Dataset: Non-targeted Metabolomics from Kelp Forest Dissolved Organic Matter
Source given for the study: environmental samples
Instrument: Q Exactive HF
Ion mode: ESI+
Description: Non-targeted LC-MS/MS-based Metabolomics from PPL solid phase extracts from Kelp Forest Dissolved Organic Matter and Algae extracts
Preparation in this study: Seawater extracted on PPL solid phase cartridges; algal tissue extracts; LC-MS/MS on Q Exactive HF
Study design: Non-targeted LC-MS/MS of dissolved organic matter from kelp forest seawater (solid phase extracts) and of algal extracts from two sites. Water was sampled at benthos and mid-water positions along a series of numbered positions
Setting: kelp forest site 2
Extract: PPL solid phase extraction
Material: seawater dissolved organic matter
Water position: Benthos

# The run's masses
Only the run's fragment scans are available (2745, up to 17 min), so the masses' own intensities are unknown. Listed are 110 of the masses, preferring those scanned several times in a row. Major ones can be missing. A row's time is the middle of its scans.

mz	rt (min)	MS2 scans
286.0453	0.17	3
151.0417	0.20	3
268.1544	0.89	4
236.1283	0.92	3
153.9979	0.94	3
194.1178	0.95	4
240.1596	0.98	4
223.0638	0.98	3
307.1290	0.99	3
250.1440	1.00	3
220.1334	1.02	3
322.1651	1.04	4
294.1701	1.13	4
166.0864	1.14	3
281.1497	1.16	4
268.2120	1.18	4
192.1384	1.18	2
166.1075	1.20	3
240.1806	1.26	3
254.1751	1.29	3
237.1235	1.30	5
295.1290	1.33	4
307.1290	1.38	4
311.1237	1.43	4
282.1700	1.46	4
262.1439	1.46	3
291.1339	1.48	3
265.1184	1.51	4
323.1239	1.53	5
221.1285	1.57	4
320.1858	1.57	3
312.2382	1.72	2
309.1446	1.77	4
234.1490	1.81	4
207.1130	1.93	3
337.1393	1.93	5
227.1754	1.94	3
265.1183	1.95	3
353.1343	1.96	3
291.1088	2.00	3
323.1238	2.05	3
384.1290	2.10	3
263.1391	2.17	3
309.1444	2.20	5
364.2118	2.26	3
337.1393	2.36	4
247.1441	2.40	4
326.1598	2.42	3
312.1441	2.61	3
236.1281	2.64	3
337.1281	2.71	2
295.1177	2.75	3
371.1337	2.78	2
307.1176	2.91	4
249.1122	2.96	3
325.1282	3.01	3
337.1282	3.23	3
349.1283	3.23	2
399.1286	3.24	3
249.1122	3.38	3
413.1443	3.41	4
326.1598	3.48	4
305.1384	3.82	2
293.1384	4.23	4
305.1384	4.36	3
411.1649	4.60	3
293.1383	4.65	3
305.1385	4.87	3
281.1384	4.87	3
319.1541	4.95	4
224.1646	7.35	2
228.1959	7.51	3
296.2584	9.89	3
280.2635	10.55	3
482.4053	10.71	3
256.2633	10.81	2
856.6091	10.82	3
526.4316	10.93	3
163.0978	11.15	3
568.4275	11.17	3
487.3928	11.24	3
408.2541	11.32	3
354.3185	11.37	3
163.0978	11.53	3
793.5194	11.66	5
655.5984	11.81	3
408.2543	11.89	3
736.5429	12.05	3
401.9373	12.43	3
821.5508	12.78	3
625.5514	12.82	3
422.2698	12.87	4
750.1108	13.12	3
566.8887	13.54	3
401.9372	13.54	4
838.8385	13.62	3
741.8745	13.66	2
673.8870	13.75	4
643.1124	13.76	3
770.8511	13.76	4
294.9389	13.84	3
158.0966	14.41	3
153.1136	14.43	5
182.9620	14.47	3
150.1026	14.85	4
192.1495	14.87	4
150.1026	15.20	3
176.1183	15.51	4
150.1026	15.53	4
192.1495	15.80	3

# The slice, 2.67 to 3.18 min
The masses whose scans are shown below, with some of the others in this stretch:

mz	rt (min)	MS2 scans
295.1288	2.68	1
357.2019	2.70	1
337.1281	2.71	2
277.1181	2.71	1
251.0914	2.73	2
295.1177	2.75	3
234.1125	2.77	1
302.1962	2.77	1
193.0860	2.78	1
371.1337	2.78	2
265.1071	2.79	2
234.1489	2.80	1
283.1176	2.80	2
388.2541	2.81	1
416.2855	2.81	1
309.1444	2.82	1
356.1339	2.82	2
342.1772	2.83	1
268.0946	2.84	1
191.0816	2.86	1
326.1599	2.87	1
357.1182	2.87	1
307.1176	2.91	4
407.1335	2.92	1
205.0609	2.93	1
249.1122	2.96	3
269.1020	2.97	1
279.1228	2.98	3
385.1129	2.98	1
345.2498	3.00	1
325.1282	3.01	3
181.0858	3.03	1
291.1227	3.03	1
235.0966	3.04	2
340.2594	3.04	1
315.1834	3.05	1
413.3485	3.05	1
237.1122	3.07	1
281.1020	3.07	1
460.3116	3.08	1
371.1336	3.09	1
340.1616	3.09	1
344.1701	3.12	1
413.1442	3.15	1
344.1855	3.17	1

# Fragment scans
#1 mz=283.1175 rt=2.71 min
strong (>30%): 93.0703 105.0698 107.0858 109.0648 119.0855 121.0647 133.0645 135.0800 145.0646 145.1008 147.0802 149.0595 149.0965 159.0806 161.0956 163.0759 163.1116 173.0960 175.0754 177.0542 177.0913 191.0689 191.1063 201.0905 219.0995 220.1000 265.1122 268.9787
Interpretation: Ion C14H19O6+, likely [M+H]+ of C14H18O6; structure open.
Annotated peaks: 191.1063 = C12H15O2+ (loss of C2H4O4) | 177.0913 = C11H13O2+ | 177.0542 = C10H9O3+ | 175.0754 = C11H11O2+ | 173.0960 = C12H13O+ | 163.1116 = C11H15O+ | 163.0759 = C10H11O2+ | 159.0806 = C11H11O+ | 149.0965 = C10H13O+ | 149.0595 = C9H9O2+ | 147.0802 = C10H11O+ | 145.1008 = C11H13+ | 145.0646 = C10H9O+ | 135.0800 = C9H11O+ | 133.0645 = C9H9O+ | 121.0647 = C8H9O+ | 119.0855 = C9H11+ | 109.0648 = C7H9O+ | 107.0858 = C8H11+ | 105.0698 = C8H9+ | 93.0703 = C7H9+

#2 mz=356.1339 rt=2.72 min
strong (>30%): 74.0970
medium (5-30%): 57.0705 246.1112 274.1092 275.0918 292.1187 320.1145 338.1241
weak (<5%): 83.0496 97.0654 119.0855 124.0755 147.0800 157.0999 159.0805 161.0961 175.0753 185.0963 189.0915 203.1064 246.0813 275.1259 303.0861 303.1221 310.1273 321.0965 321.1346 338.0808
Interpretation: Composition C16H22NO8+; not identified further.
Annotated peaks: 338.1241 = C16H20NO7+ (loss of H2O) | 320.1145 = C16H18NO6+ (loss of 2 H2O) | 292.1187 = C15H18NO5+ (loss of CH2O2 + H2O) | 275.0918 = C15H15O5+ | 274.1092 = C15H16NO4+ | 189.0915 = C12H13O2+ | 161.0961 = C11H13O+ | 159.0805 = C11H11O+ | 147.0800 = C10H11O+ | 124.0755 = C7H10NO+ | 74.0970 = C4H12N+ | 57.0705 = C4H9+

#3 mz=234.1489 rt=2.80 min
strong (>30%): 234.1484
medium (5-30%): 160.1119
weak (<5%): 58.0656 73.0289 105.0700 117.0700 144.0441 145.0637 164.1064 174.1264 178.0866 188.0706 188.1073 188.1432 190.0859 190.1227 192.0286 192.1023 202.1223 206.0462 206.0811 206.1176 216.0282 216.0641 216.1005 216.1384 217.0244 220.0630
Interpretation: Composition C14H20NO2+; not identified further.
Annotated peaks: 234.1484 = C14H20NO2+ (precursor) | 216.1384 = C14H18NO+ (loss of H2O) | 206.1176 = C12H16NO2+ (loss of C2H4) | 192.1023 = C11H14NO2+ (loss of C3H6) | 190.1227 = C12H16NO+ (loss of C2H4O) | 190.0859 = C11H12NO2+ (loss of C3H8) | 188.1432 = C13H18N+ (loss of CH2O2) | 188.1073 = C12H14NO+ (loss of C2H6O) | 178.0866 = C10H12NO2+ (loss of C4H8) | 160.1119 = C11H14N+ (loss of C3H6O2) | 117.0700 = C9H9+ | 105.0700 = C8H9+ | 73.0289 = C3H5O2+ | 58.0656 = C3H8N+

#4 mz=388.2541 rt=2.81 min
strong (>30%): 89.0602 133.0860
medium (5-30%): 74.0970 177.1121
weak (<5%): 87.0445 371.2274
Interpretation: Octaethylene glycol, OCCOCCOCCOCCOCCOCCOCCOCCO; C16H34O9, [M+NH4]+. No standard was run.
Annotated peaks: 177.1121 = C8H17O4+ from *CCOCCOCCOCCO | 133.0860 = C6H13O3+ from *CCOCCOCCO | 89.0602 = C4H9O2+ from *CCOCCO | 87.0445 = C4H7O2+
Candidates for C16H34O9 [M+NH4]+, with the chance of each: Octaethylene glycol, OCCOCCOCCOCCOCCOCCOCCOCCO 91% | something else 9%

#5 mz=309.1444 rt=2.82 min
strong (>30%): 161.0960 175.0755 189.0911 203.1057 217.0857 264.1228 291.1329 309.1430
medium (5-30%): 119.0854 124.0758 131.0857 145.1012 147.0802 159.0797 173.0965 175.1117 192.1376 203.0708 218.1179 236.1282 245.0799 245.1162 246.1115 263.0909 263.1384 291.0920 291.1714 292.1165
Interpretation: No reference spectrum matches. Formula: undetermined. Precursor loses CH3NO to 264.1228. By mass alone: 145.1012 C11H13+, 131.0857 C10H11+, 124.0758 C7H10NO+, 119.0854 C9H11+.

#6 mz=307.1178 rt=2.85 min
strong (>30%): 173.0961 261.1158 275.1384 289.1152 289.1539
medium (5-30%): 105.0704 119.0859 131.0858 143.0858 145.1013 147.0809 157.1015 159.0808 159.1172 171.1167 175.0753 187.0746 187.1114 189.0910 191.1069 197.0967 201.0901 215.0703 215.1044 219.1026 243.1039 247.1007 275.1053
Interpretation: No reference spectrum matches. Formula: undetermined. Precursor loses C5H8O4 to 175.0753, C6H8O6 to 131.0858. By mass alone: 173.0961 C12H13O+, 159.1172 C12H15+, 157.1015 C12H13+, 145.1013 C11H13+, 143.0858 C11H11+, 131.0858 C10H11+, 119.0859 C9H11+, 105.0704 C8H9+.

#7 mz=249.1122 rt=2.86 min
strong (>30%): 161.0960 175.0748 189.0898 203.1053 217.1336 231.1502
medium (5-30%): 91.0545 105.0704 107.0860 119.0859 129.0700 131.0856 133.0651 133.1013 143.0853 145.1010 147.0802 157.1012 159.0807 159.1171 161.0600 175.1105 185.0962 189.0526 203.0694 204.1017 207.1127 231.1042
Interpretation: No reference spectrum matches. Formula: undetermined. Precursor loses CH2O2 + H2O to 185.0962. By mass alone: 159.1171 C12H15+, 159.0807 C11H11O+, 133.1013 C10H13+, 131.0856 C10H11+, 129.0700 C10H9+, 119.0859 C9H11+, 107.0860 C8H11+, 105.0704 C8H9+, 91.0545 C7H7+.

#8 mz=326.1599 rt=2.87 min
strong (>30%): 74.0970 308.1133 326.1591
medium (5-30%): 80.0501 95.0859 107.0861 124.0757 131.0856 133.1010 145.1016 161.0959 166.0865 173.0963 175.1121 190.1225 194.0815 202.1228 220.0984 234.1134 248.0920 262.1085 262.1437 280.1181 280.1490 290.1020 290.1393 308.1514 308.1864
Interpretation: Composition C16H24NO6+; not identified further.
Annotated peaks: 326.1591 = C16H24NO6+ (precursor) | 290.1393 = C16H20NO4+ (loss of 2 H2O) | 280.1181 = C14H18NO5+ (loss of C2H6O) | 262.1437 = C15H20NO3+ (loss of CH2O2 + H2O) | 262.1085 = C14H16NO4+ | 248.0920 = C13H14NO4+ | 234.1134 = C13H16NO3+ (loss of C3H8O3) | 220.0984 = C12H14NO3+ | 202.1228 = C13H16NO+ | 194.0815 = C10H12NO3+ | 190.1225 = C12H16NO+ | 175.1121 = C12H15O+ | 173.0963 = C12H13O+ | 166.0865 = C9H12NO2+ | 161.0959 = C11H13O+ | 145.1016 = C11H13+ | 133.1010 = C10H13+ | 131.0856 = C10H11+ | 124.0757 = C7H10NO+ | 107.0861 = C8H11+ | 95.0859 = C7H11+ | 80.0501 = C5H6N+ | 74.0970 = C4H12N+

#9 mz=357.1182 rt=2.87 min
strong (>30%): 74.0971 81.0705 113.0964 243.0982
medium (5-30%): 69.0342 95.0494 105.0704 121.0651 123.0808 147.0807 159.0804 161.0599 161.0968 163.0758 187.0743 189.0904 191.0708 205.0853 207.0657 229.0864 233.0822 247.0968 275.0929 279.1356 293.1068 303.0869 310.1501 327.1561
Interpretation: Best ion formula, uncertain: C16H21O9+.
Annotated peaks: 303.0869 = C16H15O6+ (loss of 3 H2O) | 275.0929 = C15H15O5+ | 247.0968 = C14H15O4+ | 233.0822 = C13H13O4+ | 229.0864 = C14H13O3+ | 207.0657 = C11H11O4+ | 191.0708 = C11H11O3+ | 163.0758 = C10H11O2+ | 161.0968 = C11H13O+ | 161.0599 = C10H9O2+ | 159.0804 = C11H11O+ | 147.0807 = C10H11O+ | 123.0808 = C8H11O+ | 121.0651 = C8H9O+ | 113.0964 = C7H13O+ | 105.0704 = C8H9+ | 95.0494 = C6H7O+ | 81.0705 = C6H9+ | 69.0342 = C4H5O+

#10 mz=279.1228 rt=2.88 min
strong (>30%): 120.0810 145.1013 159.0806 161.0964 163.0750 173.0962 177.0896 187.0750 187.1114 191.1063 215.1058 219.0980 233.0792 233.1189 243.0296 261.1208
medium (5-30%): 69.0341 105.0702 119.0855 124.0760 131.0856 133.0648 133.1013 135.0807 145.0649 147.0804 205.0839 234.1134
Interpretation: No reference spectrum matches. Formula: undetermined. Precursor loses CH2O2 to 233.1189, C5H8O4 to 147.0804, C6H10O4 to 133.0648. By mass alone: 173.0962 C12H13O+, 159.0806 C11H11O+, 145.1013 C11H13+, 145.0649 C10H9O+, 135.0807 C9H11O+, 133.1013 C10H13+, 133.0648 C9H9O+, 131.0856 C10H11+, 124.0760 C7H10NO+, 120.0810 C8H10N+, 119.0855 C9H11+, 105.0702 C8H9+, 69.0341 C4H5O+. Possible markers: 120.0810 (phenylalanine immonium).

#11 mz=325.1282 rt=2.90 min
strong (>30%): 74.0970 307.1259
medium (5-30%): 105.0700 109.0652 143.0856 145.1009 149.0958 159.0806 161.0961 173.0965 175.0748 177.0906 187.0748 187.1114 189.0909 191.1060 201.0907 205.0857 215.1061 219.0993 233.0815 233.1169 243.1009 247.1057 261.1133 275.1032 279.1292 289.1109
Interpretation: Ion C16H21O7+, likely [M+H]+ of C16H20O7; structure open. A better scan would help confirm this.
Annotated peaks: 261.1133 = C15H17O4+ (loss of CH2O2 + H2O) | 233.0815 = C13H13O4+ (loss of C3H8O3) | 205.0857 = C12H13O3+ | 201.0907 = C13H13O2+ | 189.0909 = C12H13O2+ | 187.1114 = C13H15O+ | 177.0906 = C11H13O2+ | 173.0965 = C12H13O+ | 161.0961 = C11H13O+ | 159.0806 = C11H11O+ | 149.0958 = C10H13O+ | 145.1009 = C11H13+ | 143.0856 = C11H11+ | 109.0652 = C7H9O+ | 105.0700 = C8H9+

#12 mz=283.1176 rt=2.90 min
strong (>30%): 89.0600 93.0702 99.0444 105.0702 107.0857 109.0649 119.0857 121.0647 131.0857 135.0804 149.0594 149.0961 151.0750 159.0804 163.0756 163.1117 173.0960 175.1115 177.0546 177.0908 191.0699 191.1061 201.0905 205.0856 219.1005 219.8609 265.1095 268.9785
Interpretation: Ion C14H19O6+, likely [M+H]+ of C14H18O6; structure open.
Annotated peaks: 205.0856 = C12H13O3+ (loss of C2H6O3) | 191.0699 = C11H11O3+ (loss of C3H8O3) | 177.0908 = C11H13O2+ | 177.0546 = C10H9O3+ | 175.1115 = C12H15O+ | 173.0960 = C12H13O+ | 163.1117 = C11H15O+ | 163.0756 = C10H11O2+ | 159.0804 = C11H11O+ | 151.0750 = C9H11O2+ | 149.0961 = C10H13O+ | 149.0594 = C9H9O2+ | 135.0804 = C9H11O+ | 131.0857 = C10H11+ | 121.0647 = C8H9O+ | 119.0857 = C9H11+ | 109.0649 = C7H9O+ | 107.0857 = C8H11+ | 105.0702 = C8H9+ | 99.0444 = C5H7O2+ | 93.0702 = C7H9+ | 89.0600 = C4H9O2+

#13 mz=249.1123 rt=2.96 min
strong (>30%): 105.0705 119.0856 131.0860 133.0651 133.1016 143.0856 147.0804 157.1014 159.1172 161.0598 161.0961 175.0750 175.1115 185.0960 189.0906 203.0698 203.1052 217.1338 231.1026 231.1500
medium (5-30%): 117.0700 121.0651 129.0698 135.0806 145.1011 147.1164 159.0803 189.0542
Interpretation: Composition C14H17O4+; not identified further.
Annotated peaks: 231.1026 = C14H15O3+ (loss of H2O) | 185.0960 = C13H13O+ (loss of CH2O2 + H2O) | 175.1115 = C12H15O+ (loss of C2H2O3) | 175.0750 = C11H11O2+ (loss of C3H6O2) | 161.0961 = C11H13O+ (loss of C3H4O3) | 161.0598 = C10H9O2+ (loss of C4H8O2) | 159.1172 = C12H15+ (loss of C2H2O4) | 159.0803 = C11H11O+ (loss of C3H6O3) | 157.1014 = C12H13+ (loss of C2H4O4) | 147.1164 = C11H15+ | 147.0804 = C10H11O+ | 145.1011 = C11H13+ | 143.0856 = C11H11+ | 135.0806 = C9H11O+ | 133.1016 = C10H13+ | 133.0651 = C9H9O+ | 131.0860 = C10H11+ | 129.0698 = C10H9+ | 121.0651 = C8H9O+ | 119.0856 = C9H11+ | 117.0700 = C9H9+ | 105.0705 = C8H9+

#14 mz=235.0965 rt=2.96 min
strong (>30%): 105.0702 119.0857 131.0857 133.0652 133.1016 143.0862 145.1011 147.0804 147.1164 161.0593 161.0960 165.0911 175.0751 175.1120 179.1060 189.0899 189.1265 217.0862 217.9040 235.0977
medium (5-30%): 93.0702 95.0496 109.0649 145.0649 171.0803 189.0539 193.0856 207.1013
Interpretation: Composition C13H15O4+; not identified further.
Annotated peaks: 235.0977 = C13H15O4+ (precursor) | 217.0862 = C13H13O3+ (loss of H2O) | 207.1013 = C12H15O3+ (loss of CO) | 193.0856 = C11H13O3+ (loss of C2H2O) | 175.0751 = C11H11O2+ (loss of C2H4O2) | 171.0803 = C12H11O+ (loss of CH2O2 + H2O) | 165.0911 = C10H13O2+ (loss of C3H2O2) | 161.0960 = C11H13O+ (loss of C2H2O3) | 161.0593 = C10H9O2+ (loss of C3H6O2) | 147.1164 = C11H15+ (loss of C2O4) | 147.0804 = C10H11O+ (loss of C3H4O3) | 145.1011 = C11H13+ (loss of C2H2O4) | 145.0649 = C10H9O+ (loss of C3H6O3) | 143.0862 = C11H11+ (loss of C2H4O4) | 133.1016 = C10H13+ | 133.0652 = C9H9O+ | 131.0857 = C10H11+ | 119.0857 = C9H11+ | 109.0649 = C7H9O+ | 105.0702 = C8H9+ | 95.0496 = C6H7O+ | 93.0702 = C7H9+

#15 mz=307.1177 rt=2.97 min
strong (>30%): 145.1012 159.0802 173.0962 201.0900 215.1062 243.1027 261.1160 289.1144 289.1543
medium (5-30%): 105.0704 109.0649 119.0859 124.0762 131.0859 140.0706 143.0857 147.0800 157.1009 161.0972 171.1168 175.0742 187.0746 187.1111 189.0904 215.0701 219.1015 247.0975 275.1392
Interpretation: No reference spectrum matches. Formula: undetermined. Precursor loses C2H4O2 to 247.0975, CH2O2 + H2O to 243.1027, C6H8O6 to 131.0859. By mass alone: 173.0962 C12H13O+, 145.1012 C11H13+, 143.0857 C11H11+, 140.0706 C7H10NO2+, 131.0859 C10H11+, 124.0762 C7H10NO+, 119.0859 C9H11+, 109.0649 C7H9O+, 105.0704 C8H9+.

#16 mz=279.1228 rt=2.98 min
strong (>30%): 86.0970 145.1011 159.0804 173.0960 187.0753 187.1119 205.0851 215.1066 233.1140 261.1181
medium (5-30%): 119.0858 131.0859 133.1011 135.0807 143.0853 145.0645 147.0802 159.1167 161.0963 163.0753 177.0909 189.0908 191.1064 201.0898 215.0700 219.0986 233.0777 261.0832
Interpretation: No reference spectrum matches. Formula: undetermined. Precursor loses CH2O2 + H2O to 215.1066, C5H8O4 to 147.0802. By mass alone: 161.0963 C11H13O+, 135.0807 C9H11O+, 131.0859 C10H11+, 119.0858 C9H11+, 86.0970 C5H12N+. Possible markers: 86.0970 (leucine or isoleucine immonium).

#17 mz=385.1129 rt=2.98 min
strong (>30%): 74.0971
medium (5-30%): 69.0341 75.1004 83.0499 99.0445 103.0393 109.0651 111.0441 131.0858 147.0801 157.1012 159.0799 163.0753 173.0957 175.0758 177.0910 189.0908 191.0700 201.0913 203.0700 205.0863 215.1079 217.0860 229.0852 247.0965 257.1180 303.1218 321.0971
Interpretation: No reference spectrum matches. Formula: undetermined. Precursor loses CH2O2 + H2O to 321.0971. By mass alone: 157.1012 C12H13+, 131.0858 C10H11+, 111.0441 C6H7O2+, 109.0651 C7H9O+, 103.0393 C4H7O3+, 99.0445 C5H7O2+, 83.0499 C5H7O+, 74.0971 C4H12N+, 69.0341 C4H5O+.

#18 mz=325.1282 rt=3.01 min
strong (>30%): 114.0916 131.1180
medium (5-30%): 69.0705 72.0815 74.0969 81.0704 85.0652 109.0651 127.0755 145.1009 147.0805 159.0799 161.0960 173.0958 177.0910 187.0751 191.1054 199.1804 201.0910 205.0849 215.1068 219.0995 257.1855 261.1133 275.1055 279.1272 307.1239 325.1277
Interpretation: Ion C16H21O7+, likely [M+H]+ of C16H20O7; structure open.

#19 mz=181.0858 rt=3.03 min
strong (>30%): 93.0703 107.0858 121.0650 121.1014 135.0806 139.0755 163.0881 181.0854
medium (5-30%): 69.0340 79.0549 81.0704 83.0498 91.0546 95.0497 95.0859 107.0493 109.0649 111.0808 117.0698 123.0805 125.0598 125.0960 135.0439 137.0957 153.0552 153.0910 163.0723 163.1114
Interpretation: Composition C10H13O3+; not identified further.
Annotated peaks: 181.0854 = C10H13O3+ (precursor) | 153.0910 = C9H13O2+ (loss of CO) | 153.0552 = C8H9O3+ (loss of C2H4) | 139.0755 = C8H11O2+ (loss of C2H2O) | 137.0957 = C9H13O+ (loss of CO2) | 135.0806 = C9H11O+ (loss of CH2O2) | 135.0439 = C8H7O2+ (loss of C2H6O) | 125.0960 = C8H13O+ (loss of C2O2) | 125.0598 = C7H9O2+ (loss of C3H4O) | 123.0805 = C8H11O+ (loss of C2H2O2) | 121.0650 = C8H9O+ (loss of C2H4O2) | 117.0698 = C9H9+ (loss of CH2O2 + H2O) | 111.0808 = C7H11O+ (loss of C3H2O2) | 109.0649 = C7H9O+ (loss of C3H4O2) | 107.0858 = C8H11+ (loss of C2H2O3) | 107.0493 = C7H7O+ (loss of C3H6O2) | 95.0859 = C7H11+ (loss of C3H2O3) | 95.0497 = C6H7O+ (loss of C4H6O2) | 93.0703 = C7H9+ (loss of C3H4O3) | 91.0546 = C7H7+ (loss of C3H6O3) | 83.0498 = C5H7O+ (loss of C5H6O2) | 81.0704 = C6H9+ | 79.0549 = C6H7+ | 69.0340 = C4H5O+

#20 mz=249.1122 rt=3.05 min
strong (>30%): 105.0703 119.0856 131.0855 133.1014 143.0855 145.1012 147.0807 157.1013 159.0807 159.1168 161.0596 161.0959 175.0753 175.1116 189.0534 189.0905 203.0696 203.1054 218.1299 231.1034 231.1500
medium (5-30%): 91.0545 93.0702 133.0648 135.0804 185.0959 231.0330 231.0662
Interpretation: Composition C14H17O4+; not identified further.
Annotated peaks: 185.0959 = C13H13O+ (loss of CH2O2 + H2O) | 175.1116 = C12H15O+ (loss of C2H2O3) | 175.0753 = C11H11O2+ (loss of C3H6O2) | 161.0959 = C11H13O+ (loss of C3H4O3) | 161.0596 = C10H9O2+ (loss of C4H8O2) | 159.1168 = C12H15+ (loss of C2H2O4) | 159.0807 = C11H11O+ (loss of C3H6O3) | 157.1013 = C12H13+ (loss of C2H4O4) | 147.0807 = C10H11O+ | 145.1012 = C11H13+ | 143.0855 = C11H11+ | 135.0804 = C9H11O+ | 133.1014 = C10H13+ | 133.0648 = C9H9O+ | 131.0855 = C10H11+ | 119.0856 = C9H11+ | 105.0703 = C8H9+ | 93.0702 = C7H9+ | 91.0545 = C7H7+

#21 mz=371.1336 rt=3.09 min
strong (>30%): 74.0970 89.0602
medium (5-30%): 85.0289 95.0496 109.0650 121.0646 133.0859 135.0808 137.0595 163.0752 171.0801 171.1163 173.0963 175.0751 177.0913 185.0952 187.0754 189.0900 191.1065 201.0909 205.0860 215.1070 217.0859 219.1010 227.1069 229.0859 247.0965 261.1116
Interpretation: Ion C17H23O9+, likely [M+H]+ of C17H22O9; structure open.
Annotated peaks: 247.0965 = C14H15O4+ | 229.0859 = C14H13O3+ | 227.1069 = C15H15O2+ | 217.0859 = C13H13O3+ | 215.1070 = C14H15O2+ | 205.0860 = C12H13O3+ | 201.0909 = C13H13O2+ | 191.1065 = C12H15O2+ | 187.0754 = C12H11O2+ | 177.0913 = C11H13O2+ | 175.0751 = C11H11O2+ | 173.0963 = C12H13O+ | 171.0801 = C12H11O+ | 163.0752 = C10H11O2+ | 137.0595 = C8H9O2+ | 135.0808 = C9H11O+ | 133.0859 = C6H13O3+ | 121.0646 = C8H9O+ | 109.0650 = C7H9O+ | 95.0496 = C6H7O+ | 89.0602 = C4H9O2+ | 85.0289 = C4H5O2+

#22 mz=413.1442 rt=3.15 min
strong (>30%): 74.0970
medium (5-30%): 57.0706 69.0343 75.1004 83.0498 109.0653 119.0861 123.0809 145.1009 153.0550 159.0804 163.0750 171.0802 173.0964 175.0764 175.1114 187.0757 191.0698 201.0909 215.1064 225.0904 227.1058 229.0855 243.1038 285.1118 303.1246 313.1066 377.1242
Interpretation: Ion C19H25O10+, likely [M+H]+ of C19H24O10; structure open.

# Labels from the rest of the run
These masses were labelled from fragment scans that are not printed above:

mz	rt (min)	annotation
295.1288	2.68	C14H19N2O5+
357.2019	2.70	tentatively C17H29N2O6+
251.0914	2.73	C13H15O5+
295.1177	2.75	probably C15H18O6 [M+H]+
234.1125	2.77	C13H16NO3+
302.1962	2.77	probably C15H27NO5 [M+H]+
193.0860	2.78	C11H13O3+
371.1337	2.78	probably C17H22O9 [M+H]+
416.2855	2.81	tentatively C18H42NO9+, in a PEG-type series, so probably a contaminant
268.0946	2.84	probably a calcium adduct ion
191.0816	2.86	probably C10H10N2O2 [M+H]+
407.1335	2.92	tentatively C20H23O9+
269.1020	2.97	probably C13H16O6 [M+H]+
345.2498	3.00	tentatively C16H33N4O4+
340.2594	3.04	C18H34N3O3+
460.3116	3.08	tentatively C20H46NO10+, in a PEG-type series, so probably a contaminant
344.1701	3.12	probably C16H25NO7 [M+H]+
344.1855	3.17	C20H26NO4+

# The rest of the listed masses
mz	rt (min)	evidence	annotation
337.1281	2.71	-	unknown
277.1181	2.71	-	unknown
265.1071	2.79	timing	probably [M+H-H2O]+ of the molecule that gives 283.1176 (C14H18O6)
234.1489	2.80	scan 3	C14H20NO2+
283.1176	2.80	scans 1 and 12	probably C14H18O6 [M+H]+
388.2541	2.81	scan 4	Octaethylene glycol, C16H34O9 [M+NH4]+, usually a lab contaminant
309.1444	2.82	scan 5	unknown
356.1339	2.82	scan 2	C16H22NO8+
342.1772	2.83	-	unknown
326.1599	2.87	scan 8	C16H24NO6+
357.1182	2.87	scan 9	tentatively C16H21O9+
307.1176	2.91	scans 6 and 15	unknown
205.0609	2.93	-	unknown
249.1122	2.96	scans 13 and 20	C14H17O4+
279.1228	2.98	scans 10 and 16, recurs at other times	unknown (perhaps background, or a peak's tail)
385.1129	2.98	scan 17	unknown
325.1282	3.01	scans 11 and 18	probably C16H20O7 [M+H]+
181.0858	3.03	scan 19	C10H13O3+
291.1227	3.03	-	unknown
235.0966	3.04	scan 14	C13H15O4+
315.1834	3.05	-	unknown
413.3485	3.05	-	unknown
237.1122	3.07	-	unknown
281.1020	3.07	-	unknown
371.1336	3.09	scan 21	probably C17H22O9 [M+H]+
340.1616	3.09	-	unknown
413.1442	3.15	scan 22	probably C19H24O10 [M+H]+

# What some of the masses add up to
- At 2.80 min, 2 masses probably come from one molecule, C14H18O6: 283.1176 [M+H]+ and 265.1071 [M+H-H2O]+.